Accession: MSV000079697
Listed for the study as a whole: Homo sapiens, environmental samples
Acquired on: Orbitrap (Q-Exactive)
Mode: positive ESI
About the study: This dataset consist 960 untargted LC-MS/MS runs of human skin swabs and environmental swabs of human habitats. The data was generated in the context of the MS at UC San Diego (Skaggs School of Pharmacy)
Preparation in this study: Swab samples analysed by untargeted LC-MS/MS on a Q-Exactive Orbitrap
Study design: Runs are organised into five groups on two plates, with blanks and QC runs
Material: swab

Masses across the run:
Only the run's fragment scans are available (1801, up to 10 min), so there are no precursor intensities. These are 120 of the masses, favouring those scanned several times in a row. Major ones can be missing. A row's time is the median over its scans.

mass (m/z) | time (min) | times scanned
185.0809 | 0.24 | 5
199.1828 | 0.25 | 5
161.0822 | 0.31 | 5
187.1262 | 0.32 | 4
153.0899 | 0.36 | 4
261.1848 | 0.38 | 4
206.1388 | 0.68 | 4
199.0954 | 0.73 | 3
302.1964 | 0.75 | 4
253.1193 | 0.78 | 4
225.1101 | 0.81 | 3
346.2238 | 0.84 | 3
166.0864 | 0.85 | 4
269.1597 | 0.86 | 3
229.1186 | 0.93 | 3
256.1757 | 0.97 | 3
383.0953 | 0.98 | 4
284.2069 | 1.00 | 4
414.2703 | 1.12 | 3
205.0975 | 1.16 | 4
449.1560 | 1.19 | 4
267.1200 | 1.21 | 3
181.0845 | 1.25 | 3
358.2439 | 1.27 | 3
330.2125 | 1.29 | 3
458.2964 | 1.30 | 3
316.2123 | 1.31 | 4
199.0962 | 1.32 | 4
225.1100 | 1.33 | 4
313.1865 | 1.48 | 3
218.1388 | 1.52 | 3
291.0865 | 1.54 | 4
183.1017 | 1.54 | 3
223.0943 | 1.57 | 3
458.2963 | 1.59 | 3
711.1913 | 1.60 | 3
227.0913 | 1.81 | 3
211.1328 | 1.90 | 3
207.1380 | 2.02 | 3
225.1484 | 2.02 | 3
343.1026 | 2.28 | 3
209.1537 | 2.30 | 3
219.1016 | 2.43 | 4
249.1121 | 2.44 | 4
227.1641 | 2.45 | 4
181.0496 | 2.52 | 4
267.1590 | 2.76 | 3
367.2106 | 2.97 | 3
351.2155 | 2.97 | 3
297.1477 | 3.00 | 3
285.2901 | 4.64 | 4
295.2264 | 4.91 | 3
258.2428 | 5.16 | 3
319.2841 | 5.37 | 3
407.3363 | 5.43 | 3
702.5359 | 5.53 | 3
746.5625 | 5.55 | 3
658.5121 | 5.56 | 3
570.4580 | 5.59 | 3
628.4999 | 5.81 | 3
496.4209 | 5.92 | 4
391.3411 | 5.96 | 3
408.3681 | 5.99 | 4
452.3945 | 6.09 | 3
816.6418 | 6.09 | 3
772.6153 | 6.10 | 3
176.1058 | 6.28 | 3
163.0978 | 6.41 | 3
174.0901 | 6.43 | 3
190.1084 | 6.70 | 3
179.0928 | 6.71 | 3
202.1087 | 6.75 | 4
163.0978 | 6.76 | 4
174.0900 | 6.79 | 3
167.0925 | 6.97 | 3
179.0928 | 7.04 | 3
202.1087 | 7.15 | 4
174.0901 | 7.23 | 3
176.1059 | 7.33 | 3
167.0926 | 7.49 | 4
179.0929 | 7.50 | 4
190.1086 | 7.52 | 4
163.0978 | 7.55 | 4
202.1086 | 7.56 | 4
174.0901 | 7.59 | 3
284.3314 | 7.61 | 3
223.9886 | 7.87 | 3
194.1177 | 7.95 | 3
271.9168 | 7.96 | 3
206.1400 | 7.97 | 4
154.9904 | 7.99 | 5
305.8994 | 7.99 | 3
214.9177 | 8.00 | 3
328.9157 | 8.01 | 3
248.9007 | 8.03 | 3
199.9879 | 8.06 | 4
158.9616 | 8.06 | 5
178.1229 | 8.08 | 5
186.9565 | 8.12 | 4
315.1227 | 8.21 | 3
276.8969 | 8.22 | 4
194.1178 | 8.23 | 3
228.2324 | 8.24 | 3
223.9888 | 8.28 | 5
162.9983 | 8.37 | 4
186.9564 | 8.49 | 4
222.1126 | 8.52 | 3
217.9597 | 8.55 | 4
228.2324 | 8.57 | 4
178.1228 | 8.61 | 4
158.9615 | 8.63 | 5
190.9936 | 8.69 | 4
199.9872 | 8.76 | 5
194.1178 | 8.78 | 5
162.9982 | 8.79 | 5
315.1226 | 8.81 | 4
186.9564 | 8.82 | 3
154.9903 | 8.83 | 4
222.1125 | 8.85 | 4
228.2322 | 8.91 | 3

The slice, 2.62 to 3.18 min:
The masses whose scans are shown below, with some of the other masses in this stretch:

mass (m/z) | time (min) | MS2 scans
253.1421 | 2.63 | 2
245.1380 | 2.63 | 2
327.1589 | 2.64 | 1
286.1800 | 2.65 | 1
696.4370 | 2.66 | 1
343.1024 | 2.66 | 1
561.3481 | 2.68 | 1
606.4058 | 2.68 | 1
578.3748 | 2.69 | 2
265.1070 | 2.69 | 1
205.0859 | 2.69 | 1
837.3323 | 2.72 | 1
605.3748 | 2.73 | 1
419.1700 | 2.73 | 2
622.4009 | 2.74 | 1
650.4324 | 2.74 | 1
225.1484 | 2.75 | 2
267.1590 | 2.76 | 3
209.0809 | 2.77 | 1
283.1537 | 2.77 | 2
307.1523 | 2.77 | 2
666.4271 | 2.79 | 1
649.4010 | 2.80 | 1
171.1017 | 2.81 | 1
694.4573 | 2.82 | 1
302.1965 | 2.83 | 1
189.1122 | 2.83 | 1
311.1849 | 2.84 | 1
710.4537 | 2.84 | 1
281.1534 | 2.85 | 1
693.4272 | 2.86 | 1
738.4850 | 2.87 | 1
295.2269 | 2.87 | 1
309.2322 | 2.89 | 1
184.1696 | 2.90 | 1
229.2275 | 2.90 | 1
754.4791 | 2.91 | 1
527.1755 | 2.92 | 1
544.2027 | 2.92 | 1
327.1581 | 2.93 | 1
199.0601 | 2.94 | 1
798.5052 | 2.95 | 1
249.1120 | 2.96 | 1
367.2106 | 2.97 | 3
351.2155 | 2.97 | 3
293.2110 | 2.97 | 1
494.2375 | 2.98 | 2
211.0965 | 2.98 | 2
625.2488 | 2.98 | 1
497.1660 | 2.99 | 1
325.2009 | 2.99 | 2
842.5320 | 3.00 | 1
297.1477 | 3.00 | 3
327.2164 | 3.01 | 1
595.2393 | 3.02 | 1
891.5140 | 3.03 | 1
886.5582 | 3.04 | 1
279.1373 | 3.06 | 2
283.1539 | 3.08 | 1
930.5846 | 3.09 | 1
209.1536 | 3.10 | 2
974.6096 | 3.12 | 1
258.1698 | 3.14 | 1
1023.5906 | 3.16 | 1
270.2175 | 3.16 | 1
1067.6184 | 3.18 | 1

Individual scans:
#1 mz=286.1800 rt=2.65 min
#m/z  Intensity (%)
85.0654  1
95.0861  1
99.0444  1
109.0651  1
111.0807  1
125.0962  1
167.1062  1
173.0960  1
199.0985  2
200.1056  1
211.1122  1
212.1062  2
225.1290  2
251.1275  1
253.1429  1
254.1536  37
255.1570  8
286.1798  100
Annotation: Ion C18H24NO2+, likely [M+H]+ of C18H23NO2; structure open. Confidence 0.91.

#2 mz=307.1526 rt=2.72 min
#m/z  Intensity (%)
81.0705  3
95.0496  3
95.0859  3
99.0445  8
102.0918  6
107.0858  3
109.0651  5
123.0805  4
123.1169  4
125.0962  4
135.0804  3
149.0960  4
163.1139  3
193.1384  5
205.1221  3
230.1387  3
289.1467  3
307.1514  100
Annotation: Ion C15H24NaO5+, likely [M+Na]+ of C15H24O5; structure open. A better scan would help confirm this. Confidence 0.75.

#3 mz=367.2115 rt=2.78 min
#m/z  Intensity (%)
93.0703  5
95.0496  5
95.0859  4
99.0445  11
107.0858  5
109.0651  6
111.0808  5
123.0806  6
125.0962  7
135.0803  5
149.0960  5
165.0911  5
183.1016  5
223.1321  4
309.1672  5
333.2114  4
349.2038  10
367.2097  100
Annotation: Tentative composition C18H32NaO6+. Confidence 0.77.

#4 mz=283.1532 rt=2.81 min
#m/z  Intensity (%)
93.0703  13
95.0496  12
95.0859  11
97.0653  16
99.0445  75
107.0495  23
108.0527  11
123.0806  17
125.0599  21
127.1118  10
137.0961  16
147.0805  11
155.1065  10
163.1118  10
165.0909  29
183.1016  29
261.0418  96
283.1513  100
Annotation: Mass differences fit C6H10O4 to 137.0961. By mass alone: 125.0599 C7H9O2+, 123.0806 C8H11O+, 107.0495 C7H7O+, 99.0445 C5H7O2+, 97.0653 C6H9O+.

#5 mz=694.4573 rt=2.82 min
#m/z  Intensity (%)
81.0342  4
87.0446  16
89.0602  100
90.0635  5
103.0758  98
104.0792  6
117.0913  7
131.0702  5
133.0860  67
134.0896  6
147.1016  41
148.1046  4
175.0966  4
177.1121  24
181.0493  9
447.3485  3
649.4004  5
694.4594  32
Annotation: Fragment formulas: 103.0758 C5H11O2+, 89.0602 C4H9O2+. Ion C31H68NO15+, likely [M+NH4]+ of C31H64O15; structure open. Confidence 0.81.

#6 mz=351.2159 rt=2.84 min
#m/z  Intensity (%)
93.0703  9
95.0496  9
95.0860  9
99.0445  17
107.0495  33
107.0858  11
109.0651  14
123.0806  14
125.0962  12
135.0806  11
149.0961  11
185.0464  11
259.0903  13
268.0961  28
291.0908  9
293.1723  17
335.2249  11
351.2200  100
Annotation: By mass alone: 125.0962 C8H13O+, 123.0806 C8H11O+, 109.0651 C7H9O+, 107.0495 C7H7O+, 99.0445 C5H7O2+.

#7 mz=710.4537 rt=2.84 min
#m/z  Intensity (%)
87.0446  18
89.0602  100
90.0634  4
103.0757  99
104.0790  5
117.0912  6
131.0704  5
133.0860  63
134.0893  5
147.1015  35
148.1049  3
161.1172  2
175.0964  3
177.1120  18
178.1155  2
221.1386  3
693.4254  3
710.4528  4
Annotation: [M+NH4]+ of C31H64O16; best candidate, uncertain: COCCOCCOCCOCCOCCOCCOCCOCCOCCOCCOCCOCCOCCOCCOCCO. Confidence 0.62.
Chance of each structure for C31H64O16 [M+NH4]+:
COCCOCCOCCOCCOCCOCCOCCOCCOCCOCCOCCOCCOCCOCCOCCO, p=62%
not listed, p=38%

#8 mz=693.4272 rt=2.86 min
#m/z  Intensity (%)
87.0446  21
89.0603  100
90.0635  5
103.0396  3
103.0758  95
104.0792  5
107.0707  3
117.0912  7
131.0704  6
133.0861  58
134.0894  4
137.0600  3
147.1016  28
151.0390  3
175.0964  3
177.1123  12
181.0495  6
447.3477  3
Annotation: Elutes with scan 7, and together they fit one molecule, C31H64O16, as [M+NH4]+ there and [M+H]+ here. That would make the ion C31H65O16+.

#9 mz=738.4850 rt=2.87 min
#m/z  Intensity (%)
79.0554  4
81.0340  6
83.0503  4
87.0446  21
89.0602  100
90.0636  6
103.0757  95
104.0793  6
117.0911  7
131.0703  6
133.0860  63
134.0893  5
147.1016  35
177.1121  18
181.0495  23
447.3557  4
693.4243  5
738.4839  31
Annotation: By mass alone: 147.1016 C7H15O3+, 117.0911 C6H13O2+, 103.0757 C5H11O2+, 89.0602 C4H9O2+, 87.0446 C4H7O2+.

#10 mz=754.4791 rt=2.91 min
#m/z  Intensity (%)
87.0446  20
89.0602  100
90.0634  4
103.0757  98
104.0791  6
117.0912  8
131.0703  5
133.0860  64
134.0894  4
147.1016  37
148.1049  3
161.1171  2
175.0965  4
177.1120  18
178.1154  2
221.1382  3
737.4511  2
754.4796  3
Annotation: Ion C33H72NO17+, likely [M+NH4]+ of C33H68O17; structure open. Confidence 0.94.
Chance of each structure for C33H68O17 [M+NH4]+:
COCCOCCOCCOCCOCCOCCOCCOCCOCCOCCOCCOCCOCCOCCOCCOCCO, p=48%
not listed, p=52%

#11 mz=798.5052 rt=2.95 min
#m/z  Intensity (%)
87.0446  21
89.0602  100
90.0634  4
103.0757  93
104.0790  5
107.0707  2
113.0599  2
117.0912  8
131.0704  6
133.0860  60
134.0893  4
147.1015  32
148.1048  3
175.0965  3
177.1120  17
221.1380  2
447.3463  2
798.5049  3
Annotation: Assigned ions: 147.1015 C7H15O3+, 103.0757 C5H11O2+, 89.0602 C4H9O2+. Ion C35H76NO18+, likely [M+NH4]+ of C35H72O18; structure open. Confidence 0.93.
Chance of each structure for C35H72O18 [M+NH4]+:
COCCOCCOCCOCCOCCOCCOCCOCCOCCOCCOCCOCCOCCOCCOCCOCCOCCO, p=45%
COCCOCCOCCOCCOCC(COCCOCCOCCOCCOC)(COCCOCCOCCOCCOC)COCC(O)CO, p=4%
not listed, p=51%

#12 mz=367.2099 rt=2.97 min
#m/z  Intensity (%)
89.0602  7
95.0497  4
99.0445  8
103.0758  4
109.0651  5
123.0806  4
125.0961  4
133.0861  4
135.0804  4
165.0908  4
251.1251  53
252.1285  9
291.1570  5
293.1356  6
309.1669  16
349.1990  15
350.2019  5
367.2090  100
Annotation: Probably not a sample metabolite as such: magnesium adduct ion, MgC16H36O5Cl+. Confidence 0.67.

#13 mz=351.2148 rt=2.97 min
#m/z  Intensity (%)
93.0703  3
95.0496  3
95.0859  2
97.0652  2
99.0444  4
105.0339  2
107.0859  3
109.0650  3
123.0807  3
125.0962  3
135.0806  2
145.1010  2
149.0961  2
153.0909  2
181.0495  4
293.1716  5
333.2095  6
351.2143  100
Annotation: Ion C18H32NaO5+, likely [M+Na]+ of C18H32O5; structure open. A better scan would help confirm this. Confidence 0.89.
Chance of each structure for C18H32O5 [M+Na]+:
12-(5-ethyloxolan-2-yl)-7,12-dihydroxydodec-9-enoic acid, CCC1CCC(C(O)CC=CCC(O)CCCCCC(=O)O)O1, p=11%
CCC(O)C1CC(O)C(CC=CCCCCCCCC(=O)O)O1, p=4%
not listed, p=85%

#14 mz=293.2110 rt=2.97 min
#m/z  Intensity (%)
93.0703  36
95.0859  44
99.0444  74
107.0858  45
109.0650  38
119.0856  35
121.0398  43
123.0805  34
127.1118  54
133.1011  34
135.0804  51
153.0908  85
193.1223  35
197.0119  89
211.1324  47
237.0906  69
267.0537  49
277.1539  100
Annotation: Fragments: 153.0908 C9H13O2+, 127.1118 C8H15O+, 99.0444 C5H7O2+. Ion C18H29O3+, likely [M+H]+ of C18H28O3; structure open. Confidence 0.92.

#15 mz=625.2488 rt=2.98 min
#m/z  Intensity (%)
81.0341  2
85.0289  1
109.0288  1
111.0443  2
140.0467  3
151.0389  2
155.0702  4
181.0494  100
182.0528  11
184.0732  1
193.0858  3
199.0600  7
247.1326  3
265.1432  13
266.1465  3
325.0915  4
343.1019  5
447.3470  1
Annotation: [M+H]+ of C30H40O14; a weak lead is COc1cc(C(=O)OCC2OC(OC3CC4(C)COC(C)(C3)C4(O)C=CC(C)=CC(=O)O)C(O)C(O)C2O)cc(OC)c1O or something close to it. Confidence 0.64.

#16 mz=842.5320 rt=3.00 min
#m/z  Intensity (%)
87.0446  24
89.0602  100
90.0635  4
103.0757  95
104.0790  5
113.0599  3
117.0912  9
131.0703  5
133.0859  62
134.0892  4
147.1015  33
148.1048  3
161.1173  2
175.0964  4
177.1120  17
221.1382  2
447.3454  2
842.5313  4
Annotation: Peaks explained: 177.1120 C8H17O4+, 147.1015 C7H15O3+, 117.0912 C6H13O2+, 103.0757 C5H11O2+, 89.0602 C4H9O2+, 87.0446 C4H7O2+. Ion C37H80NO19+, likely [M+NH4]+ of C37H76O19; structure open. Confidence 0.83.
Chance of each structure for C37H76O19 [M+NH4]+:
COCCOCCOCCOCCOCCOCCOCCOCCOCCOCCOCCOCCOCCOCCOCCOCCOCCOCCO, p=49%
not listed, p=51%

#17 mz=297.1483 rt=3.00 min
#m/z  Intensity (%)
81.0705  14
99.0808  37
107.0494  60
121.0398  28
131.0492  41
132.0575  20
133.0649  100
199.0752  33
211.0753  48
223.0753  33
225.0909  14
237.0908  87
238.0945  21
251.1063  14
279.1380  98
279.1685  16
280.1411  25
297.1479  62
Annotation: Assigned ions: 279.1380 C19H19O2+, 133.0649 C9H9O+. The ion is C19H21O3+. Confidence 0.98.

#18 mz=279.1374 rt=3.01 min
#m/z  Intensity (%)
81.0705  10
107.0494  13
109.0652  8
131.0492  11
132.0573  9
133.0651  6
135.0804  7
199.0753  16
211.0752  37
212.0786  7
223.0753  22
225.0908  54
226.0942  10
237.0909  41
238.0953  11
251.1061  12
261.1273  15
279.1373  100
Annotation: Mass differences fit H2O to 261.1273, C3H6 to 237.0909, C4H8 to 223.0753, C5H8 to 211.0752. Ion C19H19O2+, likely [M+H]+ of C19H18O2; structure open. Confidence 0.89.
Chance of each structure for C19H18O2 [M+H]+:
Oc1ccc2cc1-c1cc(ccc1O)CCC=CC=CC2, p=21%
Oc1ccc2cc1Oc1ccc(cc1)CCC=CC=CC2, p=8%
not listed, p=71%

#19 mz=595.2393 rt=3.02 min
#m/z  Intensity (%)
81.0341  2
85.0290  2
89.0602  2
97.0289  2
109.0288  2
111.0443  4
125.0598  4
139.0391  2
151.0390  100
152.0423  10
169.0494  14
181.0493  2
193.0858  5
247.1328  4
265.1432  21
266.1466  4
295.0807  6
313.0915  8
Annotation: Assigned product ions: 313.0915 C14H17O8+, 265.1432 C15H21O4+, 169.0494 C8H9O4+, 151.0390 C8H7O3+. Tentative composition C29H39O13+. Confidence 0.81.

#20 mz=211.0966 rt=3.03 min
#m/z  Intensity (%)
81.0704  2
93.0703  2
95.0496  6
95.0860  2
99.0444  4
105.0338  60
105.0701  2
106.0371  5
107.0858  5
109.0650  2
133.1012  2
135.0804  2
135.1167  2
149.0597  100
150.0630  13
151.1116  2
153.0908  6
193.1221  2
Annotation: Peaks explained: 153.0908 C9H13O2+, 149.0597 C9H9O2+, 105.0338 C7H5O+, 95.0496 C6H7O+. [M+H]+ of C11H14O4, probably 2-(2-Hydroxyethoxy)ethyl benzoate, O=C(OCCOCCO)c1ccccc1. Confidence 0.74.
Chance of each structure for C11H14O4 [M+H]+:
2-(2-Hydroxyethoxy)ethyl benzoate, O=C(OCCOCCO)c1ccccc1, p=74%
not listed, p=26%

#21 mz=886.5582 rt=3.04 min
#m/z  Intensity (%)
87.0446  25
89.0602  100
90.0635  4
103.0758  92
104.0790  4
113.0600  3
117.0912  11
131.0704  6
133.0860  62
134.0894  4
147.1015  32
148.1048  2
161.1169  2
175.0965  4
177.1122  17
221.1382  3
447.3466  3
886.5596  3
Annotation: Ion C39H84NO20+, likely [M+NH4]+ of C39H80O20; structure open. Confidence 0.89.
Chance of each structure for C39H80O20 [M+NH4]+:
COCCOCCOCCOCCOCCOCCOCCOCCOCCOCCOCCOCCOCCOCCOCCOCCOCCOCCOCCO, p=49%
not listed, p=51%

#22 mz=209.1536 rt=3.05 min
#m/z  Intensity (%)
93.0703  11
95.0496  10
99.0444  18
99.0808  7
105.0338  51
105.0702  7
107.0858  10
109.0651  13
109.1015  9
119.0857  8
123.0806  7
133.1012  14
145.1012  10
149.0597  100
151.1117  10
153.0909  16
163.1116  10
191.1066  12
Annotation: Mass differences fit C2H6O to 163.1116, C4H8 to 153.0909. Assigned ions: 153.0909 C9H13O2+, 109.0651 C7H9O+, 105.0338 C7H5O+, 99.0444 C5H7O2+. Ion C13H21O2+, likely [M+H]+ of C13H20O2; structure open. Confidence 0.87.

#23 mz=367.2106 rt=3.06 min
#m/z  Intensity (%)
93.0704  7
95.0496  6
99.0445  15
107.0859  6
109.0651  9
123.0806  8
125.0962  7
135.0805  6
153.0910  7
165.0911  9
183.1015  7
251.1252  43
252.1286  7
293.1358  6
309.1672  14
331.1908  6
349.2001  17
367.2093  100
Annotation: Probably not a sample metabolite as such: magnesium adduct ion, MgC16H36O5Cl+. Confidence 0.67.

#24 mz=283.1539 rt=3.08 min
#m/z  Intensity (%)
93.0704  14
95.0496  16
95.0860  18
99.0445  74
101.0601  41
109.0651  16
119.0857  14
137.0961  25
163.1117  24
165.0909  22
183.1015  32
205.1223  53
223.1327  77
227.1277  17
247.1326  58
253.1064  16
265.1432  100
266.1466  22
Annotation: Ion C15H23O5+, likely [M+H]+ of C15H22O5; structure open. Confidence 0.90.
Chance of each structure for C15H22O5 [M+H]+:
artemisinin, CC1CCC2C(C)C(=O)OC3OC4(C)CCC1C32OO4, p=11%
CC(C=CC1(O)C2(C)COC1(C)CC(O)C2)=CC(=O)O, p=8%
CC1CCC2C3(COC4OC5(C)CCC1C42OO5)CO3, p=4%
Merulin C, (rel)-, CC1(C)C=CC(=O)C2(C)OOC3CC12CCC3(O)CO, p=4%
not listed, p=73%

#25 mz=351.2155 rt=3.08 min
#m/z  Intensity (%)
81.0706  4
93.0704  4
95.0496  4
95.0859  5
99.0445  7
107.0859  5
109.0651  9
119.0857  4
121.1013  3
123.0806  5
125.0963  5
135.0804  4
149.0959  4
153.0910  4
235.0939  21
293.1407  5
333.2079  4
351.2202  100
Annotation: By mass alone: 123.0806 C8H11O+, 109.0651 C7H9O+, 107.0859 C8H11+, 99.0445 C5H7O2+, 95.0859 C7H11+.

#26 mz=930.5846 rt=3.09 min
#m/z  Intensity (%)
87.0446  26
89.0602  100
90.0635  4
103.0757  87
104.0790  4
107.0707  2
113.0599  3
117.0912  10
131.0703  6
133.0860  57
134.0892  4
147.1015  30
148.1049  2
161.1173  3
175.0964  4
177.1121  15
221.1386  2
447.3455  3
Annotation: Ion C41H88NO21+, likely [M+NH4]+ of C41H84O21; structure open. Confidence 0.81.
Chance of each structure for C41H84O21 [M+NH4]+:
COCCOCCOCCOCCOCCOCCOCCOCCOCCOCCOCCOCCOCCOCCOCCOCCOCCOCCOCCOCCO, p=49%
not listed, p=51%

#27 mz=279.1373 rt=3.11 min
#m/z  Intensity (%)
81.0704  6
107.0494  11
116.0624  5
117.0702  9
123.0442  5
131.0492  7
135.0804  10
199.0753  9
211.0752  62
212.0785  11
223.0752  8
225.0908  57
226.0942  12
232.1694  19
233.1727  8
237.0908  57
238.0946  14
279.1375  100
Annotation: Mass differences fit C3H6 to 237.0908, C4H8 to 223.0752, C5H8 to 211.0752. [M+H]+ of C19H18O2; a weak lead is Oc1ccc2cc1Oc1ccc(cc1)CCC=CC=CC2 or something close to it. Confidence 0.51.
Chance of each structure for C19H18O2 [M+H]+:
Oc1ccc2cc1Oc1ccc(cc1)CCC=CC=CC2, p=41%
Oc1ccc2cc1-c1cc(ccc1O)CCC=CC=CC2, p=3%
not listed, p=56%

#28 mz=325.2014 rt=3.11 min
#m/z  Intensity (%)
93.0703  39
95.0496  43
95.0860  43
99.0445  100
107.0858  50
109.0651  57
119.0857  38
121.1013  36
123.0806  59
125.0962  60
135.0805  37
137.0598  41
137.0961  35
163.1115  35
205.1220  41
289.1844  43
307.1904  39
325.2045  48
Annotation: Assigned product ions: 125.0962 C8H13O+, 99.0445 C5H7O2+. The ion is C18H29O5+. Confidence 0.97.

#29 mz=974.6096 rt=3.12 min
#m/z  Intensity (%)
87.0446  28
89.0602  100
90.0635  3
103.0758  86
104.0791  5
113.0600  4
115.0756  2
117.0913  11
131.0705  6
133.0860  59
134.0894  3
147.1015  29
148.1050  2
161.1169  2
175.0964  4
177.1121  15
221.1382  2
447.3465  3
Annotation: Ion C43H92NO22+, likely [M+NH4]+ of C43H88O22; structure open. Confidence 0.89.
Chance of each structure for C43H88O22 [M+NH4]+:
COCCOCCOCCOCCOCCOCCOCCOCCOCCOCCOCCOCCOCCOCCOCCOCCOCCOCCOCCOCCOCCO, p=44%
not listed, p=56%

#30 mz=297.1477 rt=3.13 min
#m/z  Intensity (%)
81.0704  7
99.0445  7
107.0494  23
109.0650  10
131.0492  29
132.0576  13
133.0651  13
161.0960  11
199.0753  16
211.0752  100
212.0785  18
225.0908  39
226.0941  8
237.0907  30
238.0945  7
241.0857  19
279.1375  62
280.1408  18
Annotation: Ion C19H21O3+, likely [M+H]+ of C19H20O3; structure open. Confidence 0.98.
Chance of each structure for C19H20O3 [M+H]+:
Acerogenin L, O=C1CCCCc2ccc(cc2)Oc2cc(ccc2O)CC1, p=6%
Oc1ccc2cc1Oc1ccc(cc1)CCC(O)CCC=C2 (in silico), p=4%
not listed, p=90%

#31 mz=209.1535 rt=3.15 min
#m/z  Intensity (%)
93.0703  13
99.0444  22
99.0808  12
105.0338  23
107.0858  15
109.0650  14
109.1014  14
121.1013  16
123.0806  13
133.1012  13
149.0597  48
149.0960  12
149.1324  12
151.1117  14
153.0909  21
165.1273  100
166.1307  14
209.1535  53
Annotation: Mass differences fit C4H8 to 153.0909, C2H4O2 to 149.1324. Ion C13H21O2+, likely [M+H]+ of C13H20O2; structure open. Confidence 0.86.

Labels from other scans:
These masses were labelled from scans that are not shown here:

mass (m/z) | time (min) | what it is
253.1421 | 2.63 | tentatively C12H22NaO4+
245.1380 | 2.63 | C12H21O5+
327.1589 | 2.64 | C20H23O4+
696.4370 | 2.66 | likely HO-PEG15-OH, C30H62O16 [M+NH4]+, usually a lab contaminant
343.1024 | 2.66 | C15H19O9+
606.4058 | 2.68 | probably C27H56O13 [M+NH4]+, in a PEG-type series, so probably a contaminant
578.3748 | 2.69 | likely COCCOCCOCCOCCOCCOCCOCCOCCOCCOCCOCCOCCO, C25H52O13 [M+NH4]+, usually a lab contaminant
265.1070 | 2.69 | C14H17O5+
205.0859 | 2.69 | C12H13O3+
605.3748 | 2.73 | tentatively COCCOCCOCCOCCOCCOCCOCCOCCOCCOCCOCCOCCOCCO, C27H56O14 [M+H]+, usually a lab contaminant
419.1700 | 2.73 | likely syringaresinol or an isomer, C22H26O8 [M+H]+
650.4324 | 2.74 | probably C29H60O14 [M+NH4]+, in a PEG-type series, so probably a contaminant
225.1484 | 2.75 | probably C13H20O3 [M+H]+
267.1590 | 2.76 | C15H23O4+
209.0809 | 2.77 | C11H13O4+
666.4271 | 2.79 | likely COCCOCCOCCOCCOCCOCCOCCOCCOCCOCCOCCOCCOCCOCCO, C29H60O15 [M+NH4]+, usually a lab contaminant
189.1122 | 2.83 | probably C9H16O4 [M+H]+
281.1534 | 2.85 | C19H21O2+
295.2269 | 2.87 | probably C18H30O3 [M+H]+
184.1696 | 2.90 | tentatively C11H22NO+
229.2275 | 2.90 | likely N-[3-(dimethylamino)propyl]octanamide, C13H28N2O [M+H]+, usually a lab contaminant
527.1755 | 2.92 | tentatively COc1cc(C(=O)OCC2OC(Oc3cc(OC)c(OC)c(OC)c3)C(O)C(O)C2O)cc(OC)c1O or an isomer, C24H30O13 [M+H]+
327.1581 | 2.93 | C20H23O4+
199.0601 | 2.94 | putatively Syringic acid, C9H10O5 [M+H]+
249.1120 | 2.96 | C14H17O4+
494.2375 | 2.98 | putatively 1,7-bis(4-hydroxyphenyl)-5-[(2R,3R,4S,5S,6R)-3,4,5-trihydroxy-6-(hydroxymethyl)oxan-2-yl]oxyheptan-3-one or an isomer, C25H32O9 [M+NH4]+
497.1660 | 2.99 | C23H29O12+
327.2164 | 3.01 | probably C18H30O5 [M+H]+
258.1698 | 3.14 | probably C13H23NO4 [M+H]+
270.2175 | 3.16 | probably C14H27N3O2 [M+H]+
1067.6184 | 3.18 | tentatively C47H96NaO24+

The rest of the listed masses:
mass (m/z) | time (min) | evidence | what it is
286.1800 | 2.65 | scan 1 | probably C18H23NO2 [M+H]+
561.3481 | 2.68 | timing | probably [M+H]+ of the molecule that gives 578.3748 (likely COCCOCCOCCOCCOCCOCCOCCOCCOCCOCCOCCOCCO), usually a lab contaminant
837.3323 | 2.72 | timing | probably [2M+H]+ of the molecule that gives 419.1700 (likely syringaresinol or an isomer)
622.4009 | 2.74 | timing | probably [M+NH4]+ of the molecule that gives 605.3748 (tentatively COCCOCCOCCOCCOCCOCCOCCOCCOCCOCCOCCOCCOCCO), usually a lab contaminant
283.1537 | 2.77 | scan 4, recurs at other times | not assigned (perhaps background, or a peak's tail)
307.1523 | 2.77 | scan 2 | probably C15H24O5 [M+Na]+
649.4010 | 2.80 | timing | probably [M+H]+ of the molecule that gives 666.4271 (likely COCCOCCOCCOCCOCCOCCOCCOCCOCCOCCOCCOCCOCCOCCO), usually a lab contaminant
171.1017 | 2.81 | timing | probably [M+H-H2O]+ of the molecule that gives 189.1122 (C9H16O4)
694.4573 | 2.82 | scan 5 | probably C31H64O15 [M+NH4]+, in a PEG-type series, so probably a contaminant
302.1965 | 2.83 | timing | probably [M+NH4]+ of the molecule that gives 307.1523 (C15H24O5)
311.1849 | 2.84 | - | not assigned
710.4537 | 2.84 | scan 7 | tentatively COCCOCCOCCOCCOCCOCCOCCOCCOCCOCCOCCOCCOCCOCCOCCO, C31H64O16 [M+NH4]+, usually a lab contaminant
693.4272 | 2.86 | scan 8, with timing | probably [M+H]+ of the molecule that gives 710.4537 (C31H64O16), usually a lab contaminant
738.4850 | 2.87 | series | likely an ethoxylated polymer, in a series 44.026 Da apart in neutral mass
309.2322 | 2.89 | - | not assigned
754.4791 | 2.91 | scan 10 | probably C33H68O17 [M+NH4]+, in a PEG-type series, so probably a contaminant
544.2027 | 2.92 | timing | probably [M+NH4]+ of the molecule that gives 527.1755 (C24H30O13)
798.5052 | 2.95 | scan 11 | probably C35H72O18 [M+NH4]+, in a PEG-type series, so probably a contaminant
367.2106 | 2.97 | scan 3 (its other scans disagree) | tentatively C18H32NaO6+
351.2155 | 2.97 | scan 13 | probably C18H32O5 [M+Na]+
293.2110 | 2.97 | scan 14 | probably C18H28O3 [M+H]+
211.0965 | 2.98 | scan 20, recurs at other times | likely 2-(2-Hydroxyethoxy)ethyl benzoate, C11H14O4 [M+H]+, usually a lab contaminant (perhaps background, or a peak's tail)
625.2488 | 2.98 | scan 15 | tentatively COc1cc(C(=O)OCC2OC(OC3CC4(C)COC(C)(C3)C4(O)C=CC(C)=CC(=O)O)C(O)C(O)C2O)cc(OC)c1O or an isomer, C30H40O14 [M+H]+
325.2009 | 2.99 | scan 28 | C18H29O5+
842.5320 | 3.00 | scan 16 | probably C37H76O19 [M+NH4]+, in a PEG-type series, so probably a contaminant
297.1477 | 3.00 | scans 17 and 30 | probably C19H20O3 [M+H]+
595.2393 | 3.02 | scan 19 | tentatively C29H39O13+
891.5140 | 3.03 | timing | probably [M+Na]+ of the molecule that gives 886.5582 (C39H80O20), in a PEG-type series, so probably a contaminant
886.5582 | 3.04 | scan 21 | probably C39H80O20 [M+NH4]+, in a PEG-type series, so probably a contaminant
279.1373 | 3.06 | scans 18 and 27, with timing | tentatively Oc1ccc2cc1Oc1ccc(cc1)CCC=CC=CC2 or an isomer, C19H18O2 [M+H]+, though it may just be [M+H-H2O]+ of the molecule that gives 297.1477 (C19H20O3)
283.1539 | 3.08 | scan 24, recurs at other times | probably C15H22O5 [M+H]+ (perhaps background, or a peak's tail)
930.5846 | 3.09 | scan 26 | probably C41H84O21 [M+NH4]+, in a PEG-type series, so probably a contaminant
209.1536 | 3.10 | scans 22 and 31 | probably C13H20O2 [M+H]+
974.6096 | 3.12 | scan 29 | probably C43H88O22 [M+NH4]+, in a PEG-type series, so probably a contaminant
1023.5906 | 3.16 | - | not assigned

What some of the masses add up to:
- At 2.69 min, 2 masses probably come from one molecule, likely COCCOCCOCCOCCOCCOCCOCCOCCOCCOCCOCCOCCO (C25H52O13), usually a lab contaminant: 578.3748 [M+NH4]+ and 561.3481 [M+H]+.
- At 2.73 min, 2 masses probably come from one molecule, tentatively COCCOCCOCCOCCOCCOCCOCCOCCOCCOCCOCCOCCOCCO (C27H56O14), usually a lab contaminant: 605.3748 [M+H]+ and 622.4009 [M+NH4]+.
- At 2.73 min, 2 masses probably come from one molecule, likely syringaresinol or an isomer (C22H26O8): 419.1700 [M+H]+ and 837.3323 [2M+H]+.
- At 2.77 min, 2 masses probably come from one molecule, C15H24O5: 307.1523 [M+Na]+ and 302.1965 [M+NH4]+.
- At 2.79 min, 2 masses probably come from one molecule, likely COCCOCCOCCOCCOCCOCCOCCOCCOCCOCCOCCOCCOCCOCCO (C29H60O15), usually a lab contaminant: 666.4271 [M+NH4]+ and 649.4010 [M+H]+.
- At 2.83 min, 2 masses probably come from one molecule, C9H16O4: 189.1122 [M+H]+ and 171.1017 [M+H-H2O]+.
- At 2.84 min, 2 masses probably come from one molecule, tentatively COCCOCCOCCOCCOCCOCCOCCOCCOCCOCCOCCOCCOCCOCCOCCO (C31H64O16), usually a lab contaminant: 710.4537 [M+NH4]+ and 693.4272 [M+H]+.
- At 2.92 min, 2 masses probably come from one molecule, tentatively COc1cc(C(=O)OCC2OC(Oc3cc(OC)c(OC)c(OC)c3)C(O)C(O)C2O)cc(OC)c1O or an isomer (C24H30O13): 527.1755 [M+H]+ and 544.2027 [M+NH4]+.
- At 3.04 min, 2 masses probably come from one molecule, C39H80O20, in a PEG-type series, so probably a contaminant: 886.5582 [M+NH4]+ and 891.5140 [M+Na]+.